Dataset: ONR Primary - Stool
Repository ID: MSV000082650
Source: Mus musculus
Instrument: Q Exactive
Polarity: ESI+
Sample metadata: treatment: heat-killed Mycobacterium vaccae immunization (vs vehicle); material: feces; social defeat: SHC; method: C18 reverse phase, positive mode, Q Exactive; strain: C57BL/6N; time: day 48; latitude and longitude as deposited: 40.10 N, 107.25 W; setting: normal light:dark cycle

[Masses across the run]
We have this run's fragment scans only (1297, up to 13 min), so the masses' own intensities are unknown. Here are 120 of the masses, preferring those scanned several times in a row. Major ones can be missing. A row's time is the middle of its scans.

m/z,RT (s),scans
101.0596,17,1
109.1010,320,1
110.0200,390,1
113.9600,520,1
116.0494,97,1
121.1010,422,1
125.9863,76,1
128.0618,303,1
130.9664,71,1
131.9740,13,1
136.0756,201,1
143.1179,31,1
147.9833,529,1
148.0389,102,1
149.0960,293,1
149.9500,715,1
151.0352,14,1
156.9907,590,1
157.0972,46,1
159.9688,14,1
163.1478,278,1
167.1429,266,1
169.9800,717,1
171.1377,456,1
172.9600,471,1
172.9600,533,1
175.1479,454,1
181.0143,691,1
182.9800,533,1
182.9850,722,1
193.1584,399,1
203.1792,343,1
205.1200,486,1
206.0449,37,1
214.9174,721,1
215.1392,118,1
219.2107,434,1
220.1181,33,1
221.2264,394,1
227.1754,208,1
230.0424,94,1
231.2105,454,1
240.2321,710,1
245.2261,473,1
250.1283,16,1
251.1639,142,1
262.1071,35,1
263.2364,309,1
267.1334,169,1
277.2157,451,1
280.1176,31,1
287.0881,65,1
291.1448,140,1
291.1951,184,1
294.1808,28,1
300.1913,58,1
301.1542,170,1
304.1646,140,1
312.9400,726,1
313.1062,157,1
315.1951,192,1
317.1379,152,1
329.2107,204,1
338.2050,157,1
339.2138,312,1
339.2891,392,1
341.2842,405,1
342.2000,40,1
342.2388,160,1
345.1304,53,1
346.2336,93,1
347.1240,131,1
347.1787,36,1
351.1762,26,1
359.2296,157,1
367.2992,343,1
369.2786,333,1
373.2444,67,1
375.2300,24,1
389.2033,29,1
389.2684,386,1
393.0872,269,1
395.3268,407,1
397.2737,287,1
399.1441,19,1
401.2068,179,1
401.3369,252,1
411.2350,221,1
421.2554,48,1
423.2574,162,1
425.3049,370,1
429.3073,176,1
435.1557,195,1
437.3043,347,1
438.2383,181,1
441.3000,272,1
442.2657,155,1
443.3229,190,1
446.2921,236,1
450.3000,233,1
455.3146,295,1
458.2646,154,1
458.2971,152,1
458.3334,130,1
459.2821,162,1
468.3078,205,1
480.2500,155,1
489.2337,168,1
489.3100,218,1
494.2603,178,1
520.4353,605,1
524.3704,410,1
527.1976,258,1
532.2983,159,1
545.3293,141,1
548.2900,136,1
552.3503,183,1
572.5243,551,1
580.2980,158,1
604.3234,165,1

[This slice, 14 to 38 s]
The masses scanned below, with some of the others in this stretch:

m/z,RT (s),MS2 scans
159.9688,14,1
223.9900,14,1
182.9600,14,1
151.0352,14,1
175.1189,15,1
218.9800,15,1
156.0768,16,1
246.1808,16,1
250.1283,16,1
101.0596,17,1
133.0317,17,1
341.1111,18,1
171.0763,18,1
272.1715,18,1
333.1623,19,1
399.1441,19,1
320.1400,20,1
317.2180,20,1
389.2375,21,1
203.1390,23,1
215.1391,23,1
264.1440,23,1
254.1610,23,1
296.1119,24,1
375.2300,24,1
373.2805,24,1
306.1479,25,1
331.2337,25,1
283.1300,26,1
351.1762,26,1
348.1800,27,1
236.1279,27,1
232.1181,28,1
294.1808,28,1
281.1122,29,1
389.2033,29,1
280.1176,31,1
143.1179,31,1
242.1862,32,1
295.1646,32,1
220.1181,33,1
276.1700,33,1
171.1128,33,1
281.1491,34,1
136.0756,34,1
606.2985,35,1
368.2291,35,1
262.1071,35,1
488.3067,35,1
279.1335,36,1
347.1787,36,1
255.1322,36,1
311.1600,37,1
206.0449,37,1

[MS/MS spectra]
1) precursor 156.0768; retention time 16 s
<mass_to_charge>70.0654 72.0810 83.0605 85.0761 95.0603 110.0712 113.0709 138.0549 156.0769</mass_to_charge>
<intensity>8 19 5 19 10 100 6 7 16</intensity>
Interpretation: Likely histidine, NC(Cc1c[nH]cn1)C(=O)O (C6H9N3O2, [M+H]+). Estimated probability 0.80. Class: Carboxylic acids and derivatives.
Peak formulas, by exact mass: 156.0769 precursor; 113.0709 C5H9N2O+ (HNCO lost); 110.0712 C5H8N3+ histidine immonium; 95.0603 C5H7N2+ (CH3NO2 lost); 85.0761 C4H9N2+ (C2HNO2 lost); 83.0605 C4H7N2+ (piece *Cc1c[nH]cn1); 72.0810 C4H10N+ (C2N2O2 lost); 70.0654 C4H8N+ (C2H2N2O2 lost)
Chance of each structure for C6H9N3O2 [M+H]+: histidine, NC(Cc1c[nH]cn1)C(=O)O, p=0.80; not listed, p=0.20

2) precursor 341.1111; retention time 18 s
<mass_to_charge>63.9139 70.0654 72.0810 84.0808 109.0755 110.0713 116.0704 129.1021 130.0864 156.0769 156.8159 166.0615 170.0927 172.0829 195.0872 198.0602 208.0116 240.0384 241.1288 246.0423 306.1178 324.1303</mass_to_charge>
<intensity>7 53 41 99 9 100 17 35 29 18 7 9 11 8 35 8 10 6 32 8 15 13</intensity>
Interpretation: By mass alone: 156.0769 C6H10N3O2+, 130.0864 C6H12NO2+, 129.1021 C6H13N2O+, 116.0704 C5H10NO2+, 110.0713 C5H8N3+, 109.0755 C6H9N2+, 84.0808 C5H10N+, 72.0810 C4H10N+, 70.0654 C4H8N+.

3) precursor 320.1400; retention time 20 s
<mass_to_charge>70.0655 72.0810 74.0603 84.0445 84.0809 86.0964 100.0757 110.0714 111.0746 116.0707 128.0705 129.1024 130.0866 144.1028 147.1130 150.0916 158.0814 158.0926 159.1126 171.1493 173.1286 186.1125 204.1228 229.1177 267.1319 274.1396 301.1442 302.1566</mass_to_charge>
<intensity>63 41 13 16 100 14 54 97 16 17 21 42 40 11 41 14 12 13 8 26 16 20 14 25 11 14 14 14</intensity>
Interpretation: By mass alone: 173.1286 C8H17N2O2+, 171.1493 C9H19N2O+, 159.1126 C7H15N2O2+, 158.0926 C6H12N3O2+, 150.0916 C9H12NO+, 147.1130 C6H15N2O2+, 130.0866 C6H12NO2+, 129.1024 C6H13N2O+, 128.0705 C6H10NO2+, 116.0707 C5H10NO2+, 110.0714 C5H8N3+, 100.0757 C5H10NO+, 86.0964 C5H12N+, 84.0809 C5H10N+, 84.0445 C4H6NO+, 74.0603 C3H8NO+, 72.0810 C4H10N+, 70.0655 C4H8N+.

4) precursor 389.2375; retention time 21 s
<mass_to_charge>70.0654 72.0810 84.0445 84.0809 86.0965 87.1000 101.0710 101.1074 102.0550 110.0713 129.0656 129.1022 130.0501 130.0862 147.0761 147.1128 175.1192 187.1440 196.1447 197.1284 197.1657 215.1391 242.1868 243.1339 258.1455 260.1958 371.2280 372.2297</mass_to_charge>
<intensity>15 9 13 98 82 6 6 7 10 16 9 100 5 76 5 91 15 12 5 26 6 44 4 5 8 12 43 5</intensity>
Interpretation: Tentatively glutamylleucyllysine, CC(C)CC(NC(=O)C(N)CCC(=O)O)C(=O)NC(CCCCN)C(=O)O or a related isomer (C17H32N4O6, [M+H]+). Estimated probability 0.52. Class: Polypeptides.
Peak formulas, by exact mass: 371.2280 C17H31N4O5+ (H2O lost); 260.1958 C12H26N3O3+ (C5H7NO3 lost); 258.1455 C11H20N3O4+ (C6H13NO2 lost); 243.1339 C11H19N2O4+ (C6H14N2O2 lost); 242.1868 C12H24N3O2+ (C5H9NO4 lost); 215.1391 C10H19N2O3+ (C7H14N2O3 lost); 197.1657 C11H21N2O+ (C6H12N2O5 lost); 197.1284 C10H17N2O2+ (C7H16N2O4 lost); 196.1447 C10H18N3O+ (C7H15NO5 lost); 187.1440 C9H19N2O2+; 175.1192 C6H15N4O2+; 147.1128 C6H15N2O2+; 147.0761 C5H11N2O3+; 130.0862 C6H12NO2+; 130.0501 C5H8NO3+; 129.1022 C6H13N2O+; 129.0656 C5H9N2O2+; 110.0713 C5H8N3+; 102.0550 C4H8NO2+; 101.1074 C5H13N2+; 101.0710 C4H9N2O+; 86.0965 C5H12N+; 84.0809 C5H10N+; 84.0445 C4H6NO+; 72.0810 C4H10N+; 70.0654 C4H8N+
Chance of each structure for C17H32N4O6 [M+H]+: glutamylleucyllysine, CC(C)CC(NC(=O)C(N)CCC(=O)O)C(=O)NC(CCCCN)C(=O)O, p=0.21; leucylglutamyllysine, CC(C)CC(N)C(=O)NC(CCC(=O)O)C(=O)NC(CCCCN)C(=O)O, p=0.09; glutamylisoleucyllysine, CCC(C)C(NC(=O)C(N)CCC(=O)O)C(=O)NC(CCCCN)C(=O)O, p=0.06; IEK, CCC(C)C(N)C(=O)NC(CCC(=O)O)C(=O)NC(CCCCN)C(=O)O, p=0.04; not listed, p=0.60

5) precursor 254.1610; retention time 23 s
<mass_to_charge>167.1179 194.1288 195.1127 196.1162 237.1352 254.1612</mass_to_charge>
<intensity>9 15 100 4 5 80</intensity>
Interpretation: Tentatively Verpacamide A, NC(N)=NCCCC1NC(=O)C2CCCN2C1=O or a related isomer (C11H19N5O2, [M+H]+). Estimated probability 0.60. Class: Carboxylic acids and derivatives.
Peak formulas, by exact mass: 254.1612 precursor; 237.1352 C11H17N4O2+ (NH3 lost); 195.1127 C10H15N2O2+ (CH5N3 lost); 194.1288 C10H16N3O+ (CH4N2O lost); 167.1179 C9H15N2O+ (C2H5N3O lost)

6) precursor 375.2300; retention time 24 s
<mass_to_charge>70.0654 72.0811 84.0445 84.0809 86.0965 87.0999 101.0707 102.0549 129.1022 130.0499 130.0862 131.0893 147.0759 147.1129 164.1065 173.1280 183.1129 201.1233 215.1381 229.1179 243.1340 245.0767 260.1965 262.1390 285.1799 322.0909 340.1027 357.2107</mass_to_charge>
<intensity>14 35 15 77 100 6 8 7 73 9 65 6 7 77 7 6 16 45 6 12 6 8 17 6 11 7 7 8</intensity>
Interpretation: Formula candidates: C18H35N2O4S+, score 0.28. By mass alone: 147.1129 C6H15N2O2+, 147.0759 C5H11N2O3+, 130.0862 C6H12NO2+, 130.0499 C5H8NO3+, 129.1022 C6H13N2O+, 102.0549 C4H8NO2+, 101.0707 C4H9N2O+, 86.0965 C5H12N+, 84.0809 C5H10N+, 84.0445 C4H6NO+, 72.0811 C4H10N+, 70.0654 C4H8N+.

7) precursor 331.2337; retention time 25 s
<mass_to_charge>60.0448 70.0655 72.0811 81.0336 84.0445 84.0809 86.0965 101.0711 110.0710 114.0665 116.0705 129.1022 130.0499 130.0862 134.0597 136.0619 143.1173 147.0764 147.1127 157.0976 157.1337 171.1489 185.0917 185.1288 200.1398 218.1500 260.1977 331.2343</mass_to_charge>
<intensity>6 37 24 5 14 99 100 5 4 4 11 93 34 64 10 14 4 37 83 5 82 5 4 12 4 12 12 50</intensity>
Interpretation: Tentatively alanylisoleucyllysine, CCC(C)C(NC(=O)C(C)N)C(=O)NC(CCCCN)C(=O)O or a related isomer (C15H30N4O4, [M+H]+). Estimated probability 0.52. Class: Polypeptides.
Peak formulas, by exact mass: 331.2343 precursor; 260.1977 C12H26N3O3+ (C3H5NO lost); 218.1500 C9H20N3O3+ (C6H11NO lost); 200.1398 C9H18N3O2+ (C6H13NO2 lost); 185.1288 C9H17N2O2+ (C6H14N2O2 lost); 185.0917 C8H13N2O3+ (C7H18N2O lost); 171.1489 C9H19N2O+ (C6H12N2O3 lost); 157.1337 C8H17N2O+ (C7H14N2O3 lost); 157.0976 C7H13N2O2+ (C8H18N2O2 lost); 147.1127 C6H15N2O2+ (C9H16N2O2 lost); 147.0764 C5H11N2O3+ (C10H20N2O lost); 143.1173 C7H15N2O+ (C8H16N2O3 lost); 134.0597 C8H8NO+; 130.0862 C6H12NO2+; 130.0499 C5H8NO3+; 129.1022 C6H13N2O+; 116.0705 C5H10NO2+; 114.0665 C4H8N3O+; 110.0710 C5H8N3+; 101.0711 C4H9N2O+; 86.0965 C5H12N+; 84.0809 C5H10N+; 84.0445 C4H6NO+; 81.0336 C5H5O+; 72.0811 C4H10N+; 70.0655 C4H8N+; 60.0448 C2H6NO+
Chance of each structure for C15H30N4O4 [M+H]+: alanylisoleucyllysine, CCC(C)C(NC(=O)C(C)N)C(=O)NC(CCCCN)C(=O)O, p=0.08; alanylleucyllysine, CC(C)CC(NC(=O)C(C)N)C(=O)NC(CCCCN)C(=O)O, p=0.06; not listed, p=0.86

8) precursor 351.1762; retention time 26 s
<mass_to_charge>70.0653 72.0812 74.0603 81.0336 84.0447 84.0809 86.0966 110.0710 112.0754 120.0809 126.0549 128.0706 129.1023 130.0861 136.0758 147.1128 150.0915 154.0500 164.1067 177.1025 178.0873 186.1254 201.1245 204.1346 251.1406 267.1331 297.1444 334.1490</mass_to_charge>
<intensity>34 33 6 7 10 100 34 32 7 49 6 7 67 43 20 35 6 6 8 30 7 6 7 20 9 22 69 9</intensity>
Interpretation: Ion formula probably C14H27N2O8+. Another ion of the same compound would help confirm this. Estimated probability 0.85.
Peak formulas, by exact mass: 334.1490 C14H24NO8+ (NH3 lost); 297.1444 C14H21N2O5+ (3 H2O lost); 267.1331 C13H19N2O4+; 177.1025 C10H13N2O+; 164.1067 C10H14NO+; 154.0500 C7H8NO3+; 150.0915 C9H12NO+; 147.1128 C6H15N2O2+; 136.0758 C8H10NO+; 130.0861 C6H12NO2+; 129.1023 C6H13N2O+; 128.0706 C6H10NO2+; 126.0549 C6H8NO2+; 120.0809 C8H10N+; 86.0966 C5H12N+; 84.0809 C5H10N+; 84.0447 C4H6NO+; 81.0336 C5H5O+; 74.0603 C3H8NO+; 72.0812 C4H10N+; 70.0653 C4H8N+

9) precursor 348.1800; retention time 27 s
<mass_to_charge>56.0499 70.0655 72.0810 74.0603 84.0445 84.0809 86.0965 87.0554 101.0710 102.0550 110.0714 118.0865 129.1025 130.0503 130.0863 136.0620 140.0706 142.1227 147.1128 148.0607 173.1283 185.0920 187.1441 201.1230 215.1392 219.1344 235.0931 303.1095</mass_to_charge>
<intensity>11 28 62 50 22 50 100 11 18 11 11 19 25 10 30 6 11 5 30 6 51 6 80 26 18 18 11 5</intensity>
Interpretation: By mass alone: 173.1283 C8H17N2O2+, 148.0607 C5H10NO4+, 147.1128 C6H15N2O2+, 142.1227 C8H16NO+, 140.0706 C7H10NO2+, 136.0620 C5H6N5+, 130.0863 C6H12NO2+, 130.0503 C5H8NO3+, 129.1025 C6H13N2O+, 118.0865 C5H12NO2+, 110.0714 C5H8N3+, 102.0550 C4H8NO2+, 101.0710 C4H9N2O+, 87.0554 C3H7N2O+, 86.0965 C5H12N+, 84.0809 C5H10N+, 84.0445 C4H6NO+, 74.0603 C3H8NO+, 72.0810 C4H10N+, 70.0655 C4H8N+, 56.0499 C3H6N+.

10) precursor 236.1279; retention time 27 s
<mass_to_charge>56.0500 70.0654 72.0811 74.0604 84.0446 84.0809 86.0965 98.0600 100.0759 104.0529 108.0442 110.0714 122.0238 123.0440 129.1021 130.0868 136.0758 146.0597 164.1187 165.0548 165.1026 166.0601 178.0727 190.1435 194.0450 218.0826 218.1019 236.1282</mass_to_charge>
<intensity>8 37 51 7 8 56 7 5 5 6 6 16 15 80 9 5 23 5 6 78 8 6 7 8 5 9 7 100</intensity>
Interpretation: C13H18NO3+; most likely C13H17NO3 as [M+H]+. No structure assigned. Estimated probability 0.70.
Peak formulas, by exact mass: 236.1282 precursor; 165.0548 C9H9O3+ (C4H9N lost); 146.0597 C9H8NO+ (C4H10O2 lost); 136.0758 C8H10NO+ (C5H8O2 lost); 130.0868 C6H12NO2+ (C7H6O lost); 123.0440 C7H7O2+ (C6H11NO lost); 122.0238 C6H4NO2+ (C7H14O lost); 108.0442 C6H6NO+ (C7H12O2 lost); 100.0759 C5H10NO+ (C8H8O2 lost); 98.0600 C5H8NO+ (C8H10O2 lost); 86.0965 C5H12N+ (C8H6O3 lost); 84.0809 C5H10N+ (C8H8O3 lost); 84.0446 C4H6NO+ (C9H12O2 lost); 74.0604 C3H8NO+ (C10H10O2 lost); 72.0811 C4H10N+ (C9H8O3 lost); 70.0654 C4H8N+ (C9H10O3 lost); 56.0500 C3H6N+ (C10H12O3 lost)
Chance of each structure for C13H17NO3 [M+H]+: 3-(3,4-dihydroxyphenyl)-1-pyrrolidin-1-ylpropan-1-one, O=C(CCc1ccc(O)c(O)c1)N1CCCC1, p=0.12; 3-(4-hydroxyphenyl)-2-pyrrolidin-1-ylpropanoic acid, O=C(O)C(Cc1ccc(O)cc1)N1CCCC1, p=0.04; not listed, p=0.84

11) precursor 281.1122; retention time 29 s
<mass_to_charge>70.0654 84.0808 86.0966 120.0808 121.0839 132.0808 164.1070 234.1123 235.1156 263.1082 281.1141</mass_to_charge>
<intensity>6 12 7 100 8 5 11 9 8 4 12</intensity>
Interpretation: Tentatively H-phe-asp-oh, NC(Cc1ccccc1)C(=O)NC(CC(=O)O)C(=O)O or a related isomer (C13H16N2O5, [M+H]+). Estimated probability 0.66. Class: Carboxylic acids and derivatives.
Peak formulas, by exact mass: 281.1141 precursor; 164.1070 C10H14NO+ (C3H3NO4 lost); 132.0808 C9H10N+ (C4H7NO5 lost); 120.0808 C8H10N+ (C5H7NO5 lost); 86.0966 C5H12N+ (C8H5NO5 lost); 84.0808 C5H10N+ (C8H7NO5 lost); 70.0654 C4H8N+

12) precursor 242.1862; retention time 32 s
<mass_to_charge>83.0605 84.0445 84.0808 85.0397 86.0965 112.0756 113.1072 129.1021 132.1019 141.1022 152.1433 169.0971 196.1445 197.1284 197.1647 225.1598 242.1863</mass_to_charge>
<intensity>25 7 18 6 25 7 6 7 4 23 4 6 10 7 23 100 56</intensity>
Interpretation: Ion formula probably C12H24N3O2+. Estimated probability 0.69.
Peak formulas, by exact mass: 242.1863 precursor; 225.1598 C12H21N2O2+ (NH3 lost); 197.1647 C11H21N2O+ (CH3NO lost); 197.1284 C10H17N2O2+ (C2H7N lost); 196.1445 C10H18N3O+ (C2H6O lost); 169.0971 C8H13N2O2+ (C4H11N lost); 152.1433 C10H18N+ (C2H6N2O2 lost); 141.1022 C7H13N2O+ (C5H11NO lost); 132.1019 C6H14NO2+ (C6H10N2 lost); 129.1021 C6H13N2O+ (C6H11NO lost); 113.1072 C6H13N2+ (C6H11NO2 lost); 112.0756 C6H10NO+ (C6H14N2O lost); 86.0965 C5H12N+ (C7H12N2O2 lost); 85.0397 C3H5N2O+ (C9H19NO lost); 84.0808 C5H10N+ (C7H14N2O2 lost); 84.0445 C4H6NO+ (C8H18N2O lost); 83.0605 C4H7N2+ (C8H17NO2 lost)
Chance of each structure for C12H23N3O2 [M+H]+: 3-(4-aminobutyl)-6-(2-methylpropyl)piperazine-2,5-dione, CC(C)CC1NC(=O)C(CCCCN)NC1=O, p=0.28; 3-(4-aminobutyl)-6-[(2S)-butan-2-yl]piperazine-2,5-dione, CCC(C)C1NC(=O)C(CCCCN)NC1=O (in silico), p=0.04; not listed, p=0.68

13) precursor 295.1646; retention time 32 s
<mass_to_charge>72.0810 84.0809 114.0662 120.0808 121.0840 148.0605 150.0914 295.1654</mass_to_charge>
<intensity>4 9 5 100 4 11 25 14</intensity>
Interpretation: The ion is C15H23N2O4+. Estimated probability 1.00. Class: Carboxylic acids and derivatives.
Peak formulas, by exact mass: 295.1654 precursor; 150.0914 C9H12NO+ (C6H11NO3 lost); 148.0605 C5H10NO4+ (C10H13N lost); 120.0808 C8H10N+ (C7H13NO4 lost); 84.0809 C5H10N+; 72.0810 C4H10N+

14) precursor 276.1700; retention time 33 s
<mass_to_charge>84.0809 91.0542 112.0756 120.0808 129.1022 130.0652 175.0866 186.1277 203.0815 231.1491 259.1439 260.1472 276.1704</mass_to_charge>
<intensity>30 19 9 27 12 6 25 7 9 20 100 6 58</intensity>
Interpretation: The ion is C15H22N3O2+. Estimated probability 1.00. Class: Carboxylic acids and derivatives.
Peak formulas, by exact mass: 276.1704 precursor; 259.1439 C15H19N2O2+ (NH3 lost); 231.1491 C14H19N2O+ (CH3NO lost); 203.0815 C11H11N2O2+ (C4H11N lost); 186.1277 C13H16N+ (C2H6N2O2 lost); 175.0866 C10H11N2O+ (C5H11NO lost); 130.0652 C9H8N+ (C6H14N2O2 lost); 129.1022 C6H13N2O+ (C9H9NO lost); 120.0808 C8H10N+ (C7H12N2O2 lost); 112.0756 C6H10NO+ (C9H12N2O lost); 91.0542 C7H7+ (C8H15N3O2 lost); 84.0809 C5H10N+ (C10H12N2O2 lost)
Chance of each structure for C15H21N3O2 [M+H]+: 3-(4-aminobutyl)-6-benzylpiperazine-2,5-dione, NCCCCC1NC(=O)C(Cc2ccccc2)NC1=O, p=0.41; not listed, p=0.59

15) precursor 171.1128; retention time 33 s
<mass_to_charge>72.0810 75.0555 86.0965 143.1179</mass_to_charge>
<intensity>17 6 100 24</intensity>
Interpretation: The ion is C8H15N2O2+. Estimated probability 1.00. Class: Carboxylic acids and derivatives.
Peak formulas, by exact mass: 143.1179 C7H15N2O+ (CO lost); 86.0965 C5H12N+ (C3H3NO2 lost); 75.0555 C2H7N2O+ (C6H8O lost); 72.0810 C4H10N+ (C4H5NO2 lost)

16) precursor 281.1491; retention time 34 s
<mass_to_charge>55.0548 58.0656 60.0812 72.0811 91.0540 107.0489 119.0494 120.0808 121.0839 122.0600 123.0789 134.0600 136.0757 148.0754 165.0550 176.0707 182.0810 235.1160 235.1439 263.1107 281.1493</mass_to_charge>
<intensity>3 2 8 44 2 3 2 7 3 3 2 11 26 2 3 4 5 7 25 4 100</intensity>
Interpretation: The ion is C14H21N2O4+. Estimated probability 0.98. Class: Carboxylic acids and derivatives.
Peak formulas, by exact mass: 281.1493 precursor; 235.1439 C13H19N2O2+ (CH2O2 lost); 182.0810 C9H12NO3+ (C5H9NO lost); 176.0707 C10H10NO2+ (C4H11NO2 lost); 165.0550 C9H9O3+ (C5H12N2O lost); 148.0754 C9H10NO+ (C5H11NO3 lost); 136.0757 C8H10NO+ (C6H11NO3 lost); 134.0600 C8H8NO+ (C6H13NO3 lost); 122.0600 C7H8NO+ (C7H13NO3 lost); 120.0808 C8H10N+ (C6H11NO4 lost); 119.0494 C8H7O+ (C6H14N2O3 lost); 107.0489 C7H7O+ (C7H14N2O3 lost); 91.0540 C7H7+ (C7H14N2O4 lost); 72.0811 C4H10N+; 60.0812 C3H10N+; 58.0656 C3H8N+; 55.0548 C4H7+

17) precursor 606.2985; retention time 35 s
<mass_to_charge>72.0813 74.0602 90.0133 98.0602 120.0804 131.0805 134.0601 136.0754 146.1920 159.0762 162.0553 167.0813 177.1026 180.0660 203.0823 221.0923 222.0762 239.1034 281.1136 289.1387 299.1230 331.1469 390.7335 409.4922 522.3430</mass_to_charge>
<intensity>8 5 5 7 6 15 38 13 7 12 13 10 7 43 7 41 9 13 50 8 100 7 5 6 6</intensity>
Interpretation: By mass alone: 167.0813 C8H11N2O2+, 159.0762 C6H11N2O3+, 136.0754 C8H10NO+, 120.0804 C8H10N+, 98.0602 C5H8NO+, 72.0813 C4H10N+.

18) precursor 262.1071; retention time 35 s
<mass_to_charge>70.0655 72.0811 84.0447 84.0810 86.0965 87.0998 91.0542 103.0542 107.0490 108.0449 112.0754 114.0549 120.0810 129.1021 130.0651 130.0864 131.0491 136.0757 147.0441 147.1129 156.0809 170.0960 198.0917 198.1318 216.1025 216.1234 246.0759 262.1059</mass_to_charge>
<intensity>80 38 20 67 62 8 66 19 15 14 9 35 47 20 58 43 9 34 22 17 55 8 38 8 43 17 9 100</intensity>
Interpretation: The ion is C14H16NO4+. Estimated probability 0.99. Class: Carboxylic acids and derivatives.
Peak formulas, by exact mass: 262.1059 precursor; 246.0759 C13H12NO4+ (CH4 lost); 216.1025 C13H14NO2+ (CH2O2 lost); 198.0917 C13H12NO+ (CH2O2 + H2O lost); 170.0960 C12H12N+ (C2H4O4 lost); 156.0809 C11H10N+ (C3H6O4 lost); 147.0441 C9H7O2+ (C5H9NO2 lost); 136.0757 C8H10NO+ (C6H6O3 lost); 131.0491 C9H7O+ (C5H9NO3 lost); 130.0864 C6H12NO2+ (C8H4O2 lost); 130.0651 C9H8N+ (C5H8O4 lost); 120.0810 C8H10N+ (C6H6O4 lost); 114.0549 C5H8NO2+ (C9H8O2 lost); 112.0754 C6H10NO+ (C8H6O3 lost); 108.0449 C6H6NO+ (C8H10O3 lost); 107.0490 C7H7O+ (C7H9NO3 lost); 103.0542 C8H7+ (C6H9NO4 lost); 91.0542 C7H7+ (C7H9NO4 lost); 84.0810 C5H10N+ (C9H6O4 lost); 84.0447 C4H6NO+ (C10H10O3 lost); 72.0811 C4H10N+ (C10H6O4 lost); 70.0655 C4H8N+ (C10H8O4 lost)

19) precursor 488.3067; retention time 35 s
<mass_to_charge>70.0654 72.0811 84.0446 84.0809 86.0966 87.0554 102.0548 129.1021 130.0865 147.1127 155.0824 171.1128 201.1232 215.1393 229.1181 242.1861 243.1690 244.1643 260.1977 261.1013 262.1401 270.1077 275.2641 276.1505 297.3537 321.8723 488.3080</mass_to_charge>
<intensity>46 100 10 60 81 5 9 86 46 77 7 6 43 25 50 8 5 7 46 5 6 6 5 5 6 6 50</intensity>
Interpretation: C22H42N5O7+; most likely C22H41N5O7 as [M+H]+. No structure assigned. Estimated probability 0.99. Class: Polypeptides.
Peak formulas, by exact mass: 488.3080 precursor; 270.1077 C11H16N3O5+; 262.1401 C10H20N3O5+; 261.1013 C17H13N2O+; 260.1977 C12H26N3O3+; 242.1861 C12H24N3O2+; 229.1181 C10H17N2O4+; 215.1393 C10H19N2O3+; 201.1232 C9H17N2O3+; 171.1128 C8H15N2O2+; 155.0824 C7H11N2O2+; 147.1127 C6H15N2O2+; 130.0865 C6H12NO2+; 129.1021 C6H13N2O+; 102.0548 C4H8NO2+; 87.0554 C3H7N2O+; 86.0966 C5H12N+; 84.0809 C5H10N+; 84.0446 C4H6NO+; 72.0811 C4H10N+; 70.0654 C4H8N+

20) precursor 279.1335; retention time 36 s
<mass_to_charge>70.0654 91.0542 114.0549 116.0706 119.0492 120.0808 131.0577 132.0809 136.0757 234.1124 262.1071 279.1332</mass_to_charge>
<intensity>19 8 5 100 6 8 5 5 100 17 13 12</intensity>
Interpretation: [M+H]+, C14H18N2O4, c1cc(O)ccc1CC(N)C(=O)N1CCCC1C(=O)O, tyrosyl-proline [level 2] A positional isomer or stereoisomer could give the same spectrum. Class: Organic acids and derivatives / Carboxylic acids and derivatives.
Peak formulas, by exact mass: 279.1332 precursor; 262.1071 C14H16NO4+ (NH3 lost); 234.1124 C13H16NO3+ (CH3NO lost); 136.0757 C8H10NO+ tyrosine immonium; 132.0809 C9H10N+ (C5H9NO4 lost); 120.0808 C8H10N+ phenylalanine immonium; 119.0492 C8H7O+ (C6H12N2O3 lost); 116.0706 C5H10NO2+ (piece *N1CCCC1C(=O)O); 114.0549 C5H8NO2+ (piece *N1CCCC1C(=O)O); 91.0542 C7H7+ benzyl/tropylium; 70.0654 C4H8N+ pyrrolinium (proline/pyrrolidine immonium)

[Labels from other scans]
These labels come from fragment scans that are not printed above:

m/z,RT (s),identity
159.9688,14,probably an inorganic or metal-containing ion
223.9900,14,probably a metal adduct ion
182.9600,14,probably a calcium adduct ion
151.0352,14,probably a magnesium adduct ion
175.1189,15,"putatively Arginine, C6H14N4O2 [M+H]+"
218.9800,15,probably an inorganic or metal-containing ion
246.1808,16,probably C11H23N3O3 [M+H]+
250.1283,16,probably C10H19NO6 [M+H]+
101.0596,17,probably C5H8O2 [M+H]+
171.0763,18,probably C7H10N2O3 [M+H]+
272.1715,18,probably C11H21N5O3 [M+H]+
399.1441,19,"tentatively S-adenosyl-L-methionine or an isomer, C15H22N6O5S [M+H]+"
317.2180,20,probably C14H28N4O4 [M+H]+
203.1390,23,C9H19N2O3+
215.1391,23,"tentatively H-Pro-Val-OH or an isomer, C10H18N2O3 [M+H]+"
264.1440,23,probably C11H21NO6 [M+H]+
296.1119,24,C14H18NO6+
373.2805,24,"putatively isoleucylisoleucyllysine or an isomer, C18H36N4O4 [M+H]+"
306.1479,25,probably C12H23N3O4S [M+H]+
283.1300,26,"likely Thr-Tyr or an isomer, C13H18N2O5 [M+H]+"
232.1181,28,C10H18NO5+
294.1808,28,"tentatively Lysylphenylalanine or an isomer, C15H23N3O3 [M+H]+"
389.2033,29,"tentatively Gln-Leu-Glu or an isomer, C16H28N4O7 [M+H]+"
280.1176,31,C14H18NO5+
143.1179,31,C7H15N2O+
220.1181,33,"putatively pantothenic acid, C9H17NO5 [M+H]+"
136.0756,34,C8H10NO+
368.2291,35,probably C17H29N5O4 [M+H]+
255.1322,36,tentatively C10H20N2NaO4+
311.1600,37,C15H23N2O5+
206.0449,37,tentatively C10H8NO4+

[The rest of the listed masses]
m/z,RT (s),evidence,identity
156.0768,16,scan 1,"likely histidine, C6H9N3O2 [M+H]+"
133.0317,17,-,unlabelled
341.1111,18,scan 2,unlabelled
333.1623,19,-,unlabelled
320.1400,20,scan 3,unlabelled
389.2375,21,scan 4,"tentatively glutamylleucyllysine or an isomer, C17H32N4O6 [M+H]+"
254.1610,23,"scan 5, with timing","tentatively Verpacamide A or an isomer, C11H19N5O2 [M+H]+, though it may just be [M+H-H2O]+ of the molecule that gives 272.1715 (C11H21N5O3)"
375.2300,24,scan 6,unlabelled
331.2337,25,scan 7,"tentatively alanylisoleucyllysine or an isomer, C15H30N4O4 [M+H]+"
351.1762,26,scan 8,tentatively C14H27N2O8+
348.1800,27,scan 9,unlabelled
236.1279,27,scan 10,probably C13H17NO3 [M+H]+
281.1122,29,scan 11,"tentatively H-phe-asp-oh or an isomer, C13H16N2O5 [M+H]+"
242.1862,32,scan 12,tentatively C12H24N3O2+
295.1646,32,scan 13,C15H23N2O4+
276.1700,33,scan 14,C15H22N3O2+
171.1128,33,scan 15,C8H15N2O2+
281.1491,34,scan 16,C14H21N2O4+
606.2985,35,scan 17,unlabelled
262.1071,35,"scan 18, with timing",probably [M+H-NH3]+ of the molecule that gives 279.1335 (putatively tyrosyl-proline)
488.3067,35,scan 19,probably C22H41N5O7 [M+H]+
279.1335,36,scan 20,"putatively tyrosyl-proline, C14H18N2O4 [M+H]+"
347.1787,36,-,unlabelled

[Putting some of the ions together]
- At 36 s, 2 masses probably come from one molecule, putatively tyrosyl-proline (C14H18N2O4): 279.1335 [M+H]+ and 262.1071 [M+H-NH3]+.